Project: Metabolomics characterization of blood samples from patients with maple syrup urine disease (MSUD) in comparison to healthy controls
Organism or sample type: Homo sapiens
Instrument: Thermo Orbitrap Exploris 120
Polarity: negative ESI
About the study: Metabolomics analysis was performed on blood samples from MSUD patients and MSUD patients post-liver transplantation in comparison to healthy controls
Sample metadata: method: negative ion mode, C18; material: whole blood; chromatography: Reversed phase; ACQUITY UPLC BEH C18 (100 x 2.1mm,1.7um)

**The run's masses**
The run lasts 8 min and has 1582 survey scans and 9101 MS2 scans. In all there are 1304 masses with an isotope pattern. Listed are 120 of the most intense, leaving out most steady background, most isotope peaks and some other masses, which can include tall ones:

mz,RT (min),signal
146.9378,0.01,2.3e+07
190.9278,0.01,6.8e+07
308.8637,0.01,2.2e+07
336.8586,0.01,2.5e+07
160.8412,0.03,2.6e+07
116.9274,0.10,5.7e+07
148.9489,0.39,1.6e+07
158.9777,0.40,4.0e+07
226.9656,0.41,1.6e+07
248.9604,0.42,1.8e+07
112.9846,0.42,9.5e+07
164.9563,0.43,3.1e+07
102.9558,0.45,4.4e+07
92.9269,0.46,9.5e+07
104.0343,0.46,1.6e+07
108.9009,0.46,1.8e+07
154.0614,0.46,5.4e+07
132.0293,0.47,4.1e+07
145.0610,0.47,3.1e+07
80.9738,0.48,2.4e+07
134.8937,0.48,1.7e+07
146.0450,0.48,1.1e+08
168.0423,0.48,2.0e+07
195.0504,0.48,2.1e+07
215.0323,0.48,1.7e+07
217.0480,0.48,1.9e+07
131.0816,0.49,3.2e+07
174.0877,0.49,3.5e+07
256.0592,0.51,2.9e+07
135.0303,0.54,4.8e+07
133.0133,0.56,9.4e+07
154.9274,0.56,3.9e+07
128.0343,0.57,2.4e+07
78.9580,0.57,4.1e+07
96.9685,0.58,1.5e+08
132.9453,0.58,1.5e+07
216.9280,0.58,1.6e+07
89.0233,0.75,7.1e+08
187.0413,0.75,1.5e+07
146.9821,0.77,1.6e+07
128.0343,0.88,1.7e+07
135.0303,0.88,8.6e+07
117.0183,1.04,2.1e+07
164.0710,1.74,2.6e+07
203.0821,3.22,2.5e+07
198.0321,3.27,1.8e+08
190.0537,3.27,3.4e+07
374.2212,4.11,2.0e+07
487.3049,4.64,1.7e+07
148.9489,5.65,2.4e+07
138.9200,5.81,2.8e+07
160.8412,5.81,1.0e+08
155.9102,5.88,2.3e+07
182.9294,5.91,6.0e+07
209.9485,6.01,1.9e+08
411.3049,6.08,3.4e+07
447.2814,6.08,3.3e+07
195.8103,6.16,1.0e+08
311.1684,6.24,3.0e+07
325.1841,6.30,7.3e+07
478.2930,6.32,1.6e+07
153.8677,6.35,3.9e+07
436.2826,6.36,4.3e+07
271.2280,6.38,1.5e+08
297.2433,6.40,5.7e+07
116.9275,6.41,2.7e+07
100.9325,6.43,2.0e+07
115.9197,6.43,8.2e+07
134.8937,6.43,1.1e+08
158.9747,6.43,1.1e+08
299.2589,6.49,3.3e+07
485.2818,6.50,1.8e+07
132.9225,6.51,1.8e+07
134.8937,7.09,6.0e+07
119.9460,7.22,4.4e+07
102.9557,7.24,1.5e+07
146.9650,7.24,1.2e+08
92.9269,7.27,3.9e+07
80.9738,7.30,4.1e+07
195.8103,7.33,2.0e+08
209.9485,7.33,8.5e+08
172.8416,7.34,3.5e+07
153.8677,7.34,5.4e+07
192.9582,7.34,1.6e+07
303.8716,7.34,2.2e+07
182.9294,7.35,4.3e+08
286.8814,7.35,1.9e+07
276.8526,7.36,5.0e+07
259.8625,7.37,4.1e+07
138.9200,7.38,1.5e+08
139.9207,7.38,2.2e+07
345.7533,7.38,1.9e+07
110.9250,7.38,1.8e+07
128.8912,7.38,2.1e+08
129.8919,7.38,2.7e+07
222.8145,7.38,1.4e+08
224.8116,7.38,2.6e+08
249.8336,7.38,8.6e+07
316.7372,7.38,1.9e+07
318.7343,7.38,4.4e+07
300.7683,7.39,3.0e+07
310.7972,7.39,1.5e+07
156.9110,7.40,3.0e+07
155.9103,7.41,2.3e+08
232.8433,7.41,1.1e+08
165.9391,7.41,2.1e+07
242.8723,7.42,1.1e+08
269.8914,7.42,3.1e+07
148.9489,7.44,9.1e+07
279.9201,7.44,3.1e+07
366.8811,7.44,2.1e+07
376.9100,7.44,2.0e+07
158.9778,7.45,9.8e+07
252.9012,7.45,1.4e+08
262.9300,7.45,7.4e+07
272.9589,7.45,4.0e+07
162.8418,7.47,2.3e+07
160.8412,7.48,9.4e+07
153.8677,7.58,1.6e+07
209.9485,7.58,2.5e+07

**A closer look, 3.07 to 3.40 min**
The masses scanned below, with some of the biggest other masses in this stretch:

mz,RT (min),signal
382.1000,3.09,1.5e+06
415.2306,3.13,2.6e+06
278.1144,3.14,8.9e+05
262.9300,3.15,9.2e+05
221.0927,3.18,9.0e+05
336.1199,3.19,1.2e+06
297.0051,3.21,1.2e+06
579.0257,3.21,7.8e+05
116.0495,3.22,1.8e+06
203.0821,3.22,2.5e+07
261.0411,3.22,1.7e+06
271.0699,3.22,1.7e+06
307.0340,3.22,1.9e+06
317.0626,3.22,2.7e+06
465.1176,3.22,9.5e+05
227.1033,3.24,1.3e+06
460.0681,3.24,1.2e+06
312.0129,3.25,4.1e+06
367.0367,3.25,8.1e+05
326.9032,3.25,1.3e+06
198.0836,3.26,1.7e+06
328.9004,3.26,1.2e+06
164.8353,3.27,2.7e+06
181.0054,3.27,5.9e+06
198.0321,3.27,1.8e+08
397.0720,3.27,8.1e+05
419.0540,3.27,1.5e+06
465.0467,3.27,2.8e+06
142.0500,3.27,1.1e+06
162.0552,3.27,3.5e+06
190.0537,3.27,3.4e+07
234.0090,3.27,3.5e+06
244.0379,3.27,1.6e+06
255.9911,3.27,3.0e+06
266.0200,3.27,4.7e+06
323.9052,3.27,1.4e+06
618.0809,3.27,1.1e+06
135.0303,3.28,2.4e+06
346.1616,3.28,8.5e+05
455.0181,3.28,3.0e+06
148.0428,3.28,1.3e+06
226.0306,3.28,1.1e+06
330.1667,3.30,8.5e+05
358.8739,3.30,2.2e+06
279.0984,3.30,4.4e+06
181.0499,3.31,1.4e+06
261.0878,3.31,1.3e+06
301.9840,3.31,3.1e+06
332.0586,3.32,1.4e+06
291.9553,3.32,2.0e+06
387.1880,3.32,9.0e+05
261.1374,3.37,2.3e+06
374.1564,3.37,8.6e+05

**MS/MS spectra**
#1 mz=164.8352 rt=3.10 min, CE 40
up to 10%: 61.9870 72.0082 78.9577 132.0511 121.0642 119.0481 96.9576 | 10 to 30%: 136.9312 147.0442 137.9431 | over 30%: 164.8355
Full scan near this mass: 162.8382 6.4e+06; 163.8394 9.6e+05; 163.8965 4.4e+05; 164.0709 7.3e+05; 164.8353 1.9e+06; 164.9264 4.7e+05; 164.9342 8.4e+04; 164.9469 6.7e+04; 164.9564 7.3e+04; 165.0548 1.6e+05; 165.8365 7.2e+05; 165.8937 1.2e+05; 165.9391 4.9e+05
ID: Likely inorganic or metal-containing ion. Estimated probability 0.80.

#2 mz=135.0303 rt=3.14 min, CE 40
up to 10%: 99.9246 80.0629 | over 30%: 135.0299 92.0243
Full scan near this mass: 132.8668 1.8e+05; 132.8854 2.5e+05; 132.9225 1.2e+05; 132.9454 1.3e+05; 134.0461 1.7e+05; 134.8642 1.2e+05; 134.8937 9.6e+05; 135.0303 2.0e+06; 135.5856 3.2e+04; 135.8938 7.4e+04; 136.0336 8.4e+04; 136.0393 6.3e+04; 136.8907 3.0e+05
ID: Tentative composition C5H3N4O-. Estimated probability 0.72.
Assigned peaks: m/z 92.0243 C4H2N3- (HNCO lost); m/z 135.0299 precursor

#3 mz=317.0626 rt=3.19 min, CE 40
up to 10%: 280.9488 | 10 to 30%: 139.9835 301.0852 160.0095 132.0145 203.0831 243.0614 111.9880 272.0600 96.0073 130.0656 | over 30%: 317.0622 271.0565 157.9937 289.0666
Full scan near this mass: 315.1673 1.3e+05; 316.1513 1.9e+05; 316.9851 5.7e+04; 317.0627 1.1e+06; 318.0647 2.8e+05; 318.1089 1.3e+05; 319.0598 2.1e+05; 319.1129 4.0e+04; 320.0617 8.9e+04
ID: Neutral losses: CO to 289.0666, CH2O2 to 271.0565, C2H2O3 to 243.0614. Candidate ion formulas, none certain: C12H17N2O4S2- 0.41. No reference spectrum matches.

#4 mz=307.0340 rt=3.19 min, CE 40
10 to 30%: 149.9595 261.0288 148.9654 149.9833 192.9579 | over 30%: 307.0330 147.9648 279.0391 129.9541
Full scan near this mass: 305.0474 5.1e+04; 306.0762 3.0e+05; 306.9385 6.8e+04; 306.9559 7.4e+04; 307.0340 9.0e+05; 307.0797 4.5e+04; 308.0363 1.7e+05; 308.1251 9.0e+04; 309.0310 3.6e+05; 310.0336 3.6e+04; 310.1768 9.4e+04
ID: Likely inorganic or metal-containing ion. Estimated probability 0.80.

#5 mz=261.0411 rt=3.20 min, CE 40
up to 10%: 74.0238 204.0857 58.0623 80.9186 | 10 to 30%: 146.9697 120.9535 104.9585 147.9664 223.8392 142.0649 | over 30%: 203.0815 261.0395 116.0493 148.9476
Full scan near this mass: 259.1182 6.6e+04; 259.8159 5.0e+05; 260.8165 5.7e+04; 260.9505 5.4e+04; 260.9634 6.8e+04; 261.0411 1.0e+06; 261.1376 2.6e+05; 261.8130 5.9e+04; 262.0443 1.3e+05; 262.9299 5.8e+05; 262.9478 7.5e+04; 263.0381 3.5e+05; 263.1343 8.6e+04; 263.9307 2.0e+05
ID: No confident formula. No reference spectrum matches.

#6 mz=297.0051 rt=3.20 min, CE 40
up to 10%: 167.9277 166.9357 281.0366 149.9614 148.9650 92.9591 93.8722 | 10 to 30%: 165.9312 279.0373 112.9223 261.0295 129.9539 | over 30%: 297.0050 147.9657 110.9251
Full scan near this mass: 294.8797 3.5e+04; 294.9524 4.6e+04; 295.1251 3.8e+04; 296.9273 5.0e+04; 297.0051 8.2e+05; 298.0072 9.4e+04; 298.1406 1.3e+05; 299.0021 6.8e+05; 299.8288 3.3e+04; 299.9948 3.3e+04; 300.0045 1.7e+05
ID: Likely inorganic or metal-containing ion. Estimated probability 0.80.

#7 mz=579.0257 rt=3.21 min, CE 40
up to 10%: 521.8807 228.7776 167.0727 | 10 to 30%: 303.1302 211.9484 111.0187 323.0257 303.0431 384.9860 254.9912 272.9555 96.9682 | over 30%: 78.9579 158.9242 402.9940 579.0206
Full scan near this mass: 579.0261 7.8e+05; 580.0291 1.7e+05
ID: [M-H]- of C15H22N2O18P2; probably Uridine 5'-diphosphoglucuronic acid, O=C(O)C1OC(OP(=O)(O)OP(=O)(O)OCC2OC(n3ccc(=O)[nH]c3=O)C(O)C2O)C(O)C(O)C1O or a near isomer. Estimated probability 0.87. Likely class: Pyrimidine nucleotides.
Assigned peaks: m/z 78.9579 O3P-; m/z 96.9682 H2O4P-; m/z 111.0187 C4H3N2O2-; m/z 303.1302 C13H21NO7-•; m/z 323.0257 C9H12N2O9P-; m/z 579.0206 precursor

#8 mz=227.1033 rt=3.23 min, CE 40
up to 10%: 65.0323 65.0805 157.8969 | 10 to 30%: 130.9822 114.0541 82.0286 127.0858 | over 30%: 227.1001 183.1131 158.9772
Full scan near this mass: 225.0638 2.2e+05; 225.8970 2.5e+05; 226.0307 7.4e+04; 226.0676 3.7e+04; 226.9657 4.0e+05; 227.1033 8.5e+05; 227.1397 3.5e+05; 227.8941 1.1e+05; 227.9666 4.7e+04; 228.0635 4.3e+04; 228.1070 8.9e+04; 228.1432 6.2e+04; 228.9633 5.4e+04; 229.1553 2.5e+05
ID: Neutral losses: CO2 to 183.1131. No confident formula. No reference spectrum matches. The spectrum may be mixed.

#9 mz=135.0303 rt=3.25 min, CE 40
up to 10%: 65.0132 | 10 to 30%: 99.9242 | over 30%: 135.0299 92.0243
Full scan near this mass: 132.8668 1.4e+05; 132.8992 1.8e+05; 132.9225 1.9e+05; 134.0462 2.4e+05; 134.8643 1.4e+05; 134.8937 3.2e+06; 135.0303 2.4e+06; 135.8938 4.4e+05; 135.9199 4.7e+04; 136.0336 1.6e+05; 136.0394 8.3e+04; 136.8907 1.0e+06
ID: Composition C4H7O5-; not identified further. Possibly formed in the source. The spectrum may be mixed.

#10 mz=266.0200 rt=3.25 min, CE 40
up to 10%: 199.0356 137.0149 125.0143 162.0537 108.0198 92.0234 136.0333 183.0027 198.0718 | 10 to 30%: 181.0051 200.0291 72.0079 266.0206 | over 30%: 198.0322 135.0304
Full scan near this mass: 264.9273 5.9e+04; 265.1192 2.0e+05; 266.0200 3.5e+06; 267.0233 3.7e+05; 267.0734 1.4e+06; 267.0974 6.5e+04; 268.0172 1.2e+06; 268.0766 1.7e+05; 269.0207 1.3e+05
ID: [M-H+HCOONa]- of C9H10ClNO2; best candidate, uncertain: 2-Chloro-phenylalanine, NC(Cc1ccccc1Cl)C(=O)O. Estimated probability 0.66. Likely class: Carboxylic acids and derivatives. This ion alone may not settle the call.
Assigned peaks: m/z 72.0079 C2H2NO2- (C8H8ClNaO2 lost); m/z 137.0149 C8H6Cl- (C2H4NNaO4 lost); m/z 181.0051 C9H6ClO2- (CH4NNaO2 lost); m/z 198.0322 C9H9ClNO2- (CHNaO2 lost); m/z 266.0206 precursor

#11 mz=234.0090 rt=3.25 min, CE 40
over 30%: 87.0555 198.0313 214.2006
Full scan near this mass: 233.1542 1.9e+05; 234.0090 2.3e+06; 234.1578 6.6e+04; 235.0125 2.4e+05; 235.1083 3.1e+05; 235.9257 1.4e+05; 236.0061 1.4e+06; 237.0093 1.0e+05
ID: Elutes with scan 10, and the two masses fit one molecule, C9H10ClNO2, as [M-H+HCOONa]- there and [M+Cl]- here. So this ion is probably C9H10Cl2NO2-.

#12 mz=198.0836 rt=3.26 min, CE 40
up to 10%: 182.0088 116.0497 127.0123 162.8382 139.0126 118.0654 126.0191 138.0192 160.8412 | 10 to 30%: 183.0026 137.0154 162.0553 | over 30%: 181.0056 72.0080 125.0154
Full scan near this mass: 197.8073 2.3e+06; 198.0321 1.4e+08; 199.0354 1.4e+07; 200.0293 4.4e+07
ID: No confident formula. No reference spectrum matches. The spectrum may be mixed.

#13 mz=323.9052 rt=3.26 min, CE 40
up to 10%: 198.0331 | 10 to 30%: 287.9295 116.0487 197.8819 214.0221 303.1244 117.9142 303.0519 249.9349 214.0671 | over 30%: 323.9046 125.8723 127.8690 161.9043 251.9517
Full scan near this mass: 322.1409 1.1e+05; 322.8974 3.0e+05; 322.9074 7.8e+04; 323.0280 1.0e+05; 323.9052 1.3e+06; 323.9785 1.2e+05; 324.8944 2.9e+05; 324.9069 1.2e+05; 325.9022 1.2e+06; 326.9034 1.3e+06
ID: Likely inorganic or metal-containing ion. Estimated probability 0.80.

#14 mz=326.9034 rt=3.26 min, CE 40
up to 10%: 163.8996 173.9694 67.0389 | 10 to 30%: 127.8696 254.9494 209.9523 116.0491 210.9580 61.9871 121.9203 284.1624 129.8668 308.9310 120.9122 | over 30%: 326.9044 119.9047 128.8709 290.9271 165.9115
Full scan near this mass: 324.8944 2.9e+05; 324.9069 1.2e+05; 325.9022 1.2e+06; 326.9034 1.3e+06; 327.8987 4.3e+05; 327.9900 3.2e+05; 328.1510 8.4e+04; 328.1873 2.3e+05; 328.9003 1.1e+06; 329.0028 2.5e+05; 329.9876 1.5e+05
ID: Likely inorganic or metal-containing ion. Estimated probability 0.80.

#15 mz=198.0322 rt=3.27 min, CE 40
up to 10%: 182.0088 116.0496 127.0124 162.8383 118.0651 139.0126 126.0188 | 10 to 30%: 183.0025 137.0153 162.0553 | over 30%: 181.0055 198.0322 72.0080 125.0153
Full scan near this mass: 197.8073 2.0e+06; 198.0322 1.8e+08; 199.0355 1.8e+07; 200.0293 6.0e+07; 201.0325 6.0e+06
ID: Comes out with scan 10, and together they fit one molecule, C9H10ClNO2, as [M-H+HCOONa]- there and [M-H]- here. So this ion is probably C9H9ClNO2-.
Assigned peaks: m/z 72.0080 C2H2NO2- (C7H7Cl lost); m/z 116.0496 C8H6N- (CH3ClO2 lost); m/z 118.0651 C8H8N- (CHClO2 lost); m/z 125.0153 C7H6Cl- (C2H3NO2 lost); m/z 137.0153 C8H6Cl- (CH3NO2 lost); m/z 162.0553 C9H8NO2- (HCl lost); m/z 181.0055 C9H6ClO2- (NH3 lost); m/z 198.0322 precursor

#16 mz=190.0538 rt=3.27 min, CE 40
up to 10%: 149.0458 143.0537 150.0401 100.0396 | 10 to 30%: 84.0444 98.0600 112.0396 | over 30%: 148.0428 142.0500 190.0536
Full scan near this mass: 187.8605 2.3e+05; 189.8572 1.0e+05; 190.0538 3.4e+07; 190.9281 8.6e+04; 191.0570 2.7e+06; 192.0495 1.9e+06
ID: [M-H]-, C7H13NO3S, CSCCC(NC(C)=O)C(=O)O, N-acetyl-dl-methionine [level 2]. Compound class: Carboxylic acids and derivatives.
Assigned peaks: m/z 84.0444 C4H6NO- (C3H6O2S lost); m/z 98.0600 C5H8NO- (C2H4O2S lost); m/z 100.0396 C4H6NO2- (C3H6OS lost); m/z 112.0396 C5H6NO2- (C2H6OS lost); m/z 142.0500 C6H8NO3- (CH4S lost); m/z 148.0428 C5H10NO2S- (C2H2O lost); m/z 190.0536 precursor

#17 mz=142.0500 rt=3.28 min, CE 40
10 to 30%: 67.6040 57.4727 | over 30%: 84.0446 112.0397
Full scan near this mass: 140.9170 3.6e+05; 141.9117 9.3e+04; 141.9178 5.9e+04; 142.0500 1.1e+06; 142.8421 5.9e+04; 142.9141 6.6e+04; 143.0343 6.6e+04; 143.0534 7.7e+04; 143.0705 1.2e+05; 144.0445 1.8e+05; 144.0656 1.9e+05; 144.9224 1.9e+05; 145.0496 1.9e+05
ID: Comes out with scan 16, which has this ion among its fragments, so it may be a piece formed before the scan. From this scan alone: Likely formula C6H9NO3 ([M-H]-, ion C6H8NO3-). Estimated probability 0.98.
Structure candidates for C6H9NO3 [M-H]-, most likely first: Acetyl-homoserine lactone, CC(=O)NC1CCOC1=O (0.23); N-(2-hydroxyacetyl)-2-methylprop-2-enamide, C=C(C)C(=O)NC(=O)CO (0.05); N-[(3S)-3-methyl-2-oxooxolan-3-yl]formamide, CC1(NC=O)CCOC1=O (0.03); something else (0.69)
Assigned peaks: m/z 84.0446 C4H6NO- (C2H2O2 lost); m/z 112.0397 C5H6NO2- (CH2O lost)

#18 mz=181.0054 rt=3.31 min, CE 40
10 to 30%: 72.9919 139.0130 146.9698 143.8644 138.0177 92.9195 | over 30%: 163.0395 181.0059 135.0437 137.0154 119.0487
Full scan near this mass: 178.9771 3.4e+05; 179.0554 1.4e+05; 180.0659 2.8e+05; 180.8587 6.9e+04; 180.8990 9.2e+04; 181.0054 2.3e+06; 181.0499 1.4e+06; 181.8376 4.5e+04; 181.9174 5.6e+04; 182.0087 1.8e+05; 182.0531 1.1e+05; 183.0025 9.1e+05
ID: Comes out with scan 10, which has this ion among its fragments, so it may be a piece formed before the scan. Going by this scan only: Neutral losses: CO2 to 137.0154. No confident formula. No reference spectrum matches.

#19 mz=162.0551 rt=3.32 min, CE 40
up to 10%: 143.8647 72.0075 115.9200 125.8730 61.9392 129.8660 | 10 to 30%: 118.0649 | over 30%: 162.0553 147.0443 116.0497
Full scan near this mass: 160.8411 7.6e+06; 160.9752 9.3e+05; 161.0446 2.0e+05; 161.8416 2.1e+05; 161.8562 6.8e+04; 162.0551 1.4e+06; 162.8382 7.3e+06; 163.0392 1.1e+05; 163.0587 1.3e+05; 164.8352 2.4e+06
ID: Composition C9H8NO2-; not identified further. Possibly formed in the source. The spectrum may be mixed.

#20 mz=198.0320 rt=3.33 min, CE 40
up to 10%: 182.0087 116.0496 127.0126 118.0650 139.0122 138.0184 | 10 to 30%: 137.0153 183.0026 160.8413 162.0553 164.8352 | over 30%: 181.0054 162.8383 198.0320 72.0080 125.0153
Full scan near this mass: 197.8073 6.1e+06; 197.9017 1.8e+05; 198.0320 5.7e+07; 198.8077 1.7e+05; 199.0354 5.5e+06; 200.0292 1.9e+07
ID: Appears at about the same time as scan 10, and together they fit one molecule, C9H10ClNO2, as [M-H+HCOONa]- there and [M-H]- here. [M-H]- of C9H10ClNO2; best candidate, uncertain: 2-Chloro-phenylalanine, NC(Cc1ccccc1Cl)C(=O)O. Estimated probability 0.68. Likely class: Carboxylic acids and derivatives.
Structure candidates for C9H10ClNO2 [M-H]-, most likely first: 2-Chloro-phenylalanine, NC(Cc1ccccc1Cl)C(=O)O (0.68); Fenclonine, NC(Cc1ccc(Cl)cc1)C(=O)O (0.04); something else (0.28)
Assigned peaks: m/z 72.0080 C2H2NO2- (C7H7Cl lost); m/z 116.0496 C8H6N- (CH3ClO2 lost); m/z 118.0650 C8H8N- (CHClO2 lost); m/z 125.0153 C7H6Cl- (C2H3NO2 lost); m/z 137.0153 C8H6Cl- (CH3NO2 lost); m/z 162.0553 C9H8NO2- (HCl lost); m/z 181.0054 C9H6ClO2- (NH3 lost); m/z 198.0320 precursor

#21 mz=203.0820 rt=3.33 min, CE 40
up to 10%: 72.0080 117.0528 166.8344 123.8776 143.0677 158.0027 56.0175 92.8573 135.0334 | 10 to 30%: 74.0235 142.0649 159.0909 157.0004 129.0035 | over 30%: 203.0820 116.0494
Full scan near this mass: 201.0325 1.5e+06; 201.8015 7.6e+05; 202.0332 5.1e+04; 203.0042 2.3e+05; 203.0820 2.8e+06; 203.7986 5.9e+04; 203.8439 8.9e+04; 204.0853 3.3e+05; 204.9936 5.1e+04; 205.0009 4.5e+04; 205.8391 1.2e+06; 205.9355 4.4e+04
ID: Likely Tryptophan, NC(Cc1c[nH]c2ccccc12)C(=O)O (C11H12N2O2, [M-H]-). Estimated probability 0.89. Likely class: Indoles and derivatives.
Structure candidates for C11H12N2O2 [M-H]-, most likely first: Tryptophan, NC(Cc1c[nH]c2ccccc12)C(=O)O (0.89); something else (0.11)
Assigned peaks: m/z 72.0080 C2H2NO2- (C9H9N lost); m/z 74.0235 C2H4NO2- glycinate; m/z 116.0494 C8H6N- (*c1c[nH]c2ccccc12); m/z 142.0649 C10H8N- (CH3NO2 lost); m/z 159.0909 C10H11N2- (CO2 lost); m/z 203.0820 precursor

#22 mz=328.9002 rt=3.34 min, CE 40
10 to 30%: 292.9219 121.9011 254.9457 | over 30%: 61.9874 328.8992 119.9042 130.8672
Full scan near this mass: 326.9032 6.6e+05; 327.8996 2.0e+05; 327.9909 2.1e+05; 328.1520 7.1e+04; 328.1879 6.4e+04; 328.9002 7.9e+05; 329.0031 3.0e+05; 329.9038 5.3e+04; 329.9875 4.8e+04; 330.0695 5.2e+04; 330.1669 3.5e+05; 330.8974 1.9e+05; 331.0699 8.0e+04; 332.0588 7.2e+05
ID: Likely inorganic or metal-containing ion. Estimated probability 0.65.

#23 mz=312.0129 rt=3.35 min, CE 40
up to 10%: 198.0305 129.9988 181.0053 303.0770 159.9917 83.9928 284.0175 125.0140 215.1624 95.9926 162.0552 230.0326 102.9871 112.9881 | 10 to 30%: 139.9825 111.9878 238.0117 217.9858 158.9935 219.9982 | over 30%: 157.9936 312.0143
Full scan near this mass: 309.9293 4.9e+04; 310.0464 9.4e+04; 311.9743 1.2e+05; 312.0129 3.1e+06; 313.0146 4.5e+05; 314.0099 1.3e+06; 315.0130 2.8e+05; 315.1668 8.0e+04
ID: Neutral losses: C2H2O3 to 238.0117. Candidate ion formulas, none certain: C10H15ClNO4S2- 0.09. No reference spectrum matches.

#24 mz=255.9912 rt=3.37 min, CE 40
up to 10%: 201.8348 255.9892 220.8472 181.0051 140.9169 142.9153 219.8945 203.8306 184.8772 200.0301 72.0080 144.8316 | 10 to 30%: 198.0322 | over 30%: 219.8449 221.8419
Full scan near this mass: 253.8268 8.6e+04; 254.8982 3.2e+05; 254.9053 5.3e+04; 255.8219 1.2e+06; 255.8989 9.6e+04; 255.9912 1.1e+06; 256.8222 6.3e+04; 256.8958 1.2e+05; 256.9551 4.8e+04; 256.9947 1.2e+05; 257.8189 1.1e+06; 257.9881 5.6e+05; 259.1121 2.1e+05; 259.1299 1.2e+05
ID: Likely inorganic or metal-containing ion. Estimated probability 0.80. The spectrum may be mixed.

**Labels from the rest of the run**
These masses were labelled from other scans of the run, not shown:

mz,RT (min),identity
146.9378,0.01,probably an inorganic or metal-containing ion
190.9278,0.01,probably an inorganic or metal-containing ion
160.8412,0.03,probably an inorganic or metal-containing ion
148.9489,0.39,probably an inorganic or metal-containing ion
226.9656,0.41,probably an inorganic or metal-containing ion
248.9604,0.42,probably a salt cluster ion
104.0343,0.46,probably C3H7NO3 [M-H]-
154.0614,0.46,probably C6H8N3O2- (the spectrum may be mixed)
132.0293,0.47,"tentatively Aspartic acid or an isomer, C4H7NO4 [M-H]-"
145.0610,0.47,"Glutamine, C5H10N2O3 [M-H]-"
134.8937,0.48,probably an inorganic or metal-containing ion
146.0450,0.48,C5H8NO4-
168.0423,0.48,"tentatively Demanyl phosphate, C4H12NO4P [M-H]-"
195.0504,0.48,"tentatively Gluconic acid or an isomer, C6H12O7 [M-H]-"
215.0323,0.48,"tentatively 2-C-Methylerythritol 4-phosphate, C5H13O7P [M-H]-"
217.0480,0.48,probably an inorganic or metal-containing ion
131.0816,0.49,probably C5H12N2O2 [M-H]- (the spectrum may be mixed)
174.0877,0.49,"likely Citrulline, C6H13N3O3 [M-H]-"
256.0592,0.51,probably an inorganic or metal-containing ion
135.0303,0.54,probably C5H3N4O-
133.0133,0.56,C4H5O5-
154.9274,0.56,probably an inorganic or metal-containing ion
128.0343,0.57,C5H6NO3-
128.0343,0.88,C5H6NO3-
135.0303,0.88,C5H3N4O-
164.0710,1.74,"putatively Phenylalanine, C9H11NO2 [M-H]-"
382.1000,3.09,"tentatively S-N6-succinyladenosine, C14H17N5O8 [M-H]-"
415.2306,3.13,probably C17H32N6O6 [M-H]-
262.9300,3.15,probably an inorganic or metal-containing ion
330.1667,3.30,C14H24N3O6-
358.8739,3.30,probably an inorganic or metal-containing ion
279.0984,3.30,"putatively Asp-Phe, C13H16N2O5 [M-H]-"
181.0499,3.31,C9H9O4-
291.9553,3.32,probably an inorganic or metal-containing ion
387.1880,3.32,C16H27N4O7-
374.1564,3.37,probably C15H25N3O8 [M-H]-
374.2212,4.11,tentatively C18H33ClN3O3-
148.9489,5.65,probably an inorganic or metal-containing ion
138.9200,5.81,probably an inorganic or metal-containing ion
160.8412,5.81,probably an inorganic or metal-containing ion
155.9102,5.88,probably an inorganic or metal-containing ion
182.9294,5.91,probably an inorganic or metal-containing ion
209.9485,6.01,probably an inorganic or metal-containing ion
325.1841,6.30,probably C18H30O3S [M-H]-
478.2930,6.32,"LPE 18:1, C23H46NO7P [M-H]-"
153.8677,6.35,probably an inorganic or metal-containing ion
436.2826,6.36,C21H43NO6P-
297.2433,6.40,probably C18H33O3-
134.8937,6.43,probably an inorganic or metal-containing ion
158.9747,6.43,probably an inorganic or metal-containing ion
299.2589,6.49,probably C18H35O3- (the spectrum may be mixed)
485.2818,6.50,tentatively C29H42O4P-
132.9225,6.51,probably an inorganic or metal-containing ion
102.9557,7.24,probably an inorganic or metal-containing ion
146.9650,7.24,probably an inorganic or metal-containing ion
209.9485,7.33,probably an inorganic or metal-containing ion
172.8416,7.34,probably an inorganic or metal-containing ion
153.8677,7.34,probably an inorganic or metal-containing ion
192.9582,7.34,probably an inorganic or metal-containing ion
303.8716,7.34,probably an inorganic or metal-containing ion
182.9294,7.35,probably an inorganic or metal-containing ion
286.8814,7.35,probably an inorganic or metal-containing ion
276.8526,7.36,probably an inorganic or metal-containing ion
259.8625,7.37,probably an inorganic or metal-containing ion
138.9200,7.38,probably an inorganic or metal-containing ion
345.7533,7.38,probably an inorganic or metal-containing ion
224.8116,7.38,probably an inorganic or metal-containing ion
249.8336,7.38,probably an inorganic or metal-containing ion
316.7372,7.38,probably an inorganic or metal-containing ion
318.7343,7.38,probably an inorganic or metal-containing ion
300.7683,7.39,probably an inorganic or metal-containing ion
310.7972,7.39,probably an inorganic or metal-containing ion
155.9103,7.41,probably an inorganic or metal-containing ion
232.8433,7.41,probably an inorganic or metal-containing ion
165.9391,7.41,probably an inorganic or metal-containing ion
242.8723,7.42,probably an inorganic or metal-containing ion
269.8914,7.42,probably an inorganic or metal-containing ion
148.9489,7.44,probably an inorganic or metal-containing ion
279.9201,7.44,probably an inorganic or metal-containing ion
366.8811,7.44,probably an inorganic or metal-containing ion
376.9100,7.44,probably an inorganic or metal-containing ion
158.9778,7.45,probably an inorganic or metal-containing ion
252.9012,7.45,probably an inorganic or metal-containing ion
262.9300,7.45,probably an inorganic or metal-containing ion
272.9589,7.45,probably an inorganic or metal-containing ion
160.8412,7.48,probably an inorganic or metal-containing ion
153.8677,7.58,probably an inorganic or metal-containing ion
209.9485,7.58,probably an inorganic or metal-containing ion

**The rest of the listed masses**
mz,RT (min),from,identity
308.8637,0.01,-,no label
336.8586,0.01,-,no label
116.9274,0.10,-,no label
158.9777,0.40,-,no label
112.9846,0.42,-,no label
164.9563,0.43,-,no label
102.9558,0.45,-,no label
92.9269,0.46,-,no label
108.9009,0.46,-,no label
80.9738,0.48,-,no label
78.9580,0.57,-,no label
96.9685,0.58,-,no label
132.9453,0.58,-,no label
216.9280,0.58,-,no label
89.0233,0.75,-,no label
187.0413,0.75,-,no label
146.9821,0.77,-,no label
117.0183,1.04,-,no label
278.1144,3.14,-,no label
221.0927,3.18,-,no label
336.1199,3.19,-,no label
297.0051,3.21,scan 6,probably an inorganic or metal-containing ion
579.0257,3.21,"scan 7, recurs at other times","likely Uridine 5'-diphosphoglucuronic acid or an isomer, C15H22N2O18P2 [M-H]- (perhaps background, or a peak's tail)"
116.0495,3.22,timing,probably an in-source fragment of the molecule that gives 203.0821 (likely Tryptophan)
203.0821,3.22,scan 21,"likely Tryptophan, C11H12N2O2 [M-H]-"
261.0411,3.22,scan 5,no label
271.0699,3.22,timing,probably [M-H+HCOONa]- of the molecule that gives 203.0821 (likely Tryptophan)
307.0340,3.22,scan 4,probably an inorganic or metal-containing ion
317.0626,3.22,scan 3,no label
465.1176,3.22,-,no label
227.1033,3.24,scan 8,no label
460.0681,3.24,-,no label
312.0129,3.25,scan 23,no label
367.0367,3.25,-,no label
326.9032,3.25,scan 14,probably an inorganic or metal-containing ion
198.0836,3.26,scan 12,no label
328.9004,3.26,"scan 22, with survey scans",probably an isotope peak of 326.9032
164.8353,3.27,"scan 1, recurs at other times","probably an inorganic or metal-containing ion (perhaps background, or a peak's tail)"
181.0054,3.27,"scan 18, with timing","probably an in-source fragment of the molecule that gives 198.0321 (tentatively 2-Chloro-phenylalanine), often an added standard"
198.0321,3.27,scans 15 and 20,"tentatively 2-Chloro-phenylalanine, C9H10ClNO2 [M-H]-, often an added standard"
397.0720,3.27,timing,"probably [2M-H]- of the molecule that gives 198.0321 (tentatively 2-Chloro-phenylalanine), often an added standard"
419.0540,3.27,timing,"probably [2M+Na-2H]- of the molecule that gives 198.0321 (tentatively 2-Chloro-phenylalanine), often an added standard"
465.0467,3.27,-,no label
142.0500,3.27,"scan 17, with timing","C6H8NO3-, probably an in-source fragment of the molecule that gives 190.0537 (putatively N-acetyl-dl-methionine)"
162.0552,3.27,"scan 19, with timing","C9H8NO2-, probably an in-source fragment of the molecule that gives 198.0321 (tentatively 2-Chloro-phenylalanine), often an added standard"
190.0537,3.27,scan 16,"putatively N-acetyl-dl-methionine, C7H13NO3S [M-H]-"
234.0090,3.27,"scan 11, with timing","probably [M+Cl]- of the molecule that gives 198.0321 (tentatively 2-Chloro-phenylalanine), often an added standard"
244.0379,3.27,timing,"probably [M+HCOO]- of the molecule that gives 198.0321 (tentatively 2-Chloro-phenylalanine), often an added standard"
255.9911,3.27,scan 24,probably an inorganic or metal-containing ion
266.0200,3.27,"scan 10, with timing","probably [M-H+HCOONa]- of the molecule that gives 198.0321 (tentatively 2-Chloro-phenylalanine), often an added standard"
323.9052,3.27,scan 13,probably an inorganic or metal-containing ion
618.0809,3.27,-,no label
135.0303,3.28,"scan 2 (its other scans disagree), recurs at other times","tentatively C5H3N4O- (perhaps background, or a peak's tail)"
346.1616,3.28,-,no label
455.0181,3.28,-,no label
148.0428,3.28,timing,probably an in-source fragment of the molecule that gives 190.0537 (putatively N-acetyl-dl-methionine)
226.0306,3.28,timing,probably [M+Cl]- of the molecule that gives 190.0537 (putatively N-acetyl-dl-methionine)
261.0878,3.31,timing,probably [M-H-H2O]- of the molecule that gives 279.0984 (putatively Asp-Phe)
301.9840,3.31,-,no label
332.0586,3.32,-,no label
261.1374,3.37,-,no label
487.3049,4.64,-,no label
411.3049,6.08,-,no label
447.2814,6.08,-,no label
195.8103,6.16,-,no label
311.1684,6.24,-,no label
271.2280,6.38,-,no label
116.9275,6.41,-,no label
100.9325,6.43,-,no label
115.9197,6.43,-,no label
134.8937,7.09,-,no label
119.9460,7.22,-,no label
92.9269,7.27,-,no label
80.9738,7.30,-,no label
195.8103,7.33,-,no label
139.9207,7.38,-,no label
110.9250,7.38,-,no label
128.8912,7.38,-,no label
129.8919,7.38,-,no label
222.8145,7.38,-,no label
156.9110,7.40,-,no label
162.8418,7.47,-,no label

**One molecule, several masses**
- At 3.22 min, 3 masses probably come from one molecule, likely Tryptophan (C11H12N2O2): 203.0821 [M-H]-, 271.0699 [M-H+HCOONa]- and 116.0495 fragment.
- At 3.27 min, 8 masses probably come from one molecule, tentatively 2-Chloro-phenylalanine (C9H10ClNO2), often an added standard: 198.0321 [M-H]-, 244.0379 [M+HCOO]-, 234.0090 [M+Cl]-, 266.0200 [M-H+HCOONa]-, 397.0720 [2M-H]-, 419.0540 [2M+Na-2H]-, 162.0552 fragment and 181.0054 fragment.
- At 3.27 min, 4 masses probably come from one molecule, putatively N-acetyl-dl-methionine (C7H13NO3S): 190.0537 [M-H]-, 226.0306 [M+Cl]-, 142.0500 fragment and 148.0428 fragment.
- At 3.30 min, 2 masses probably come from one molecule, putatively Asp-Phe (C13H16N2O5): 279.0984 [M-H]- and 261.0878 [M-H-H2O]-.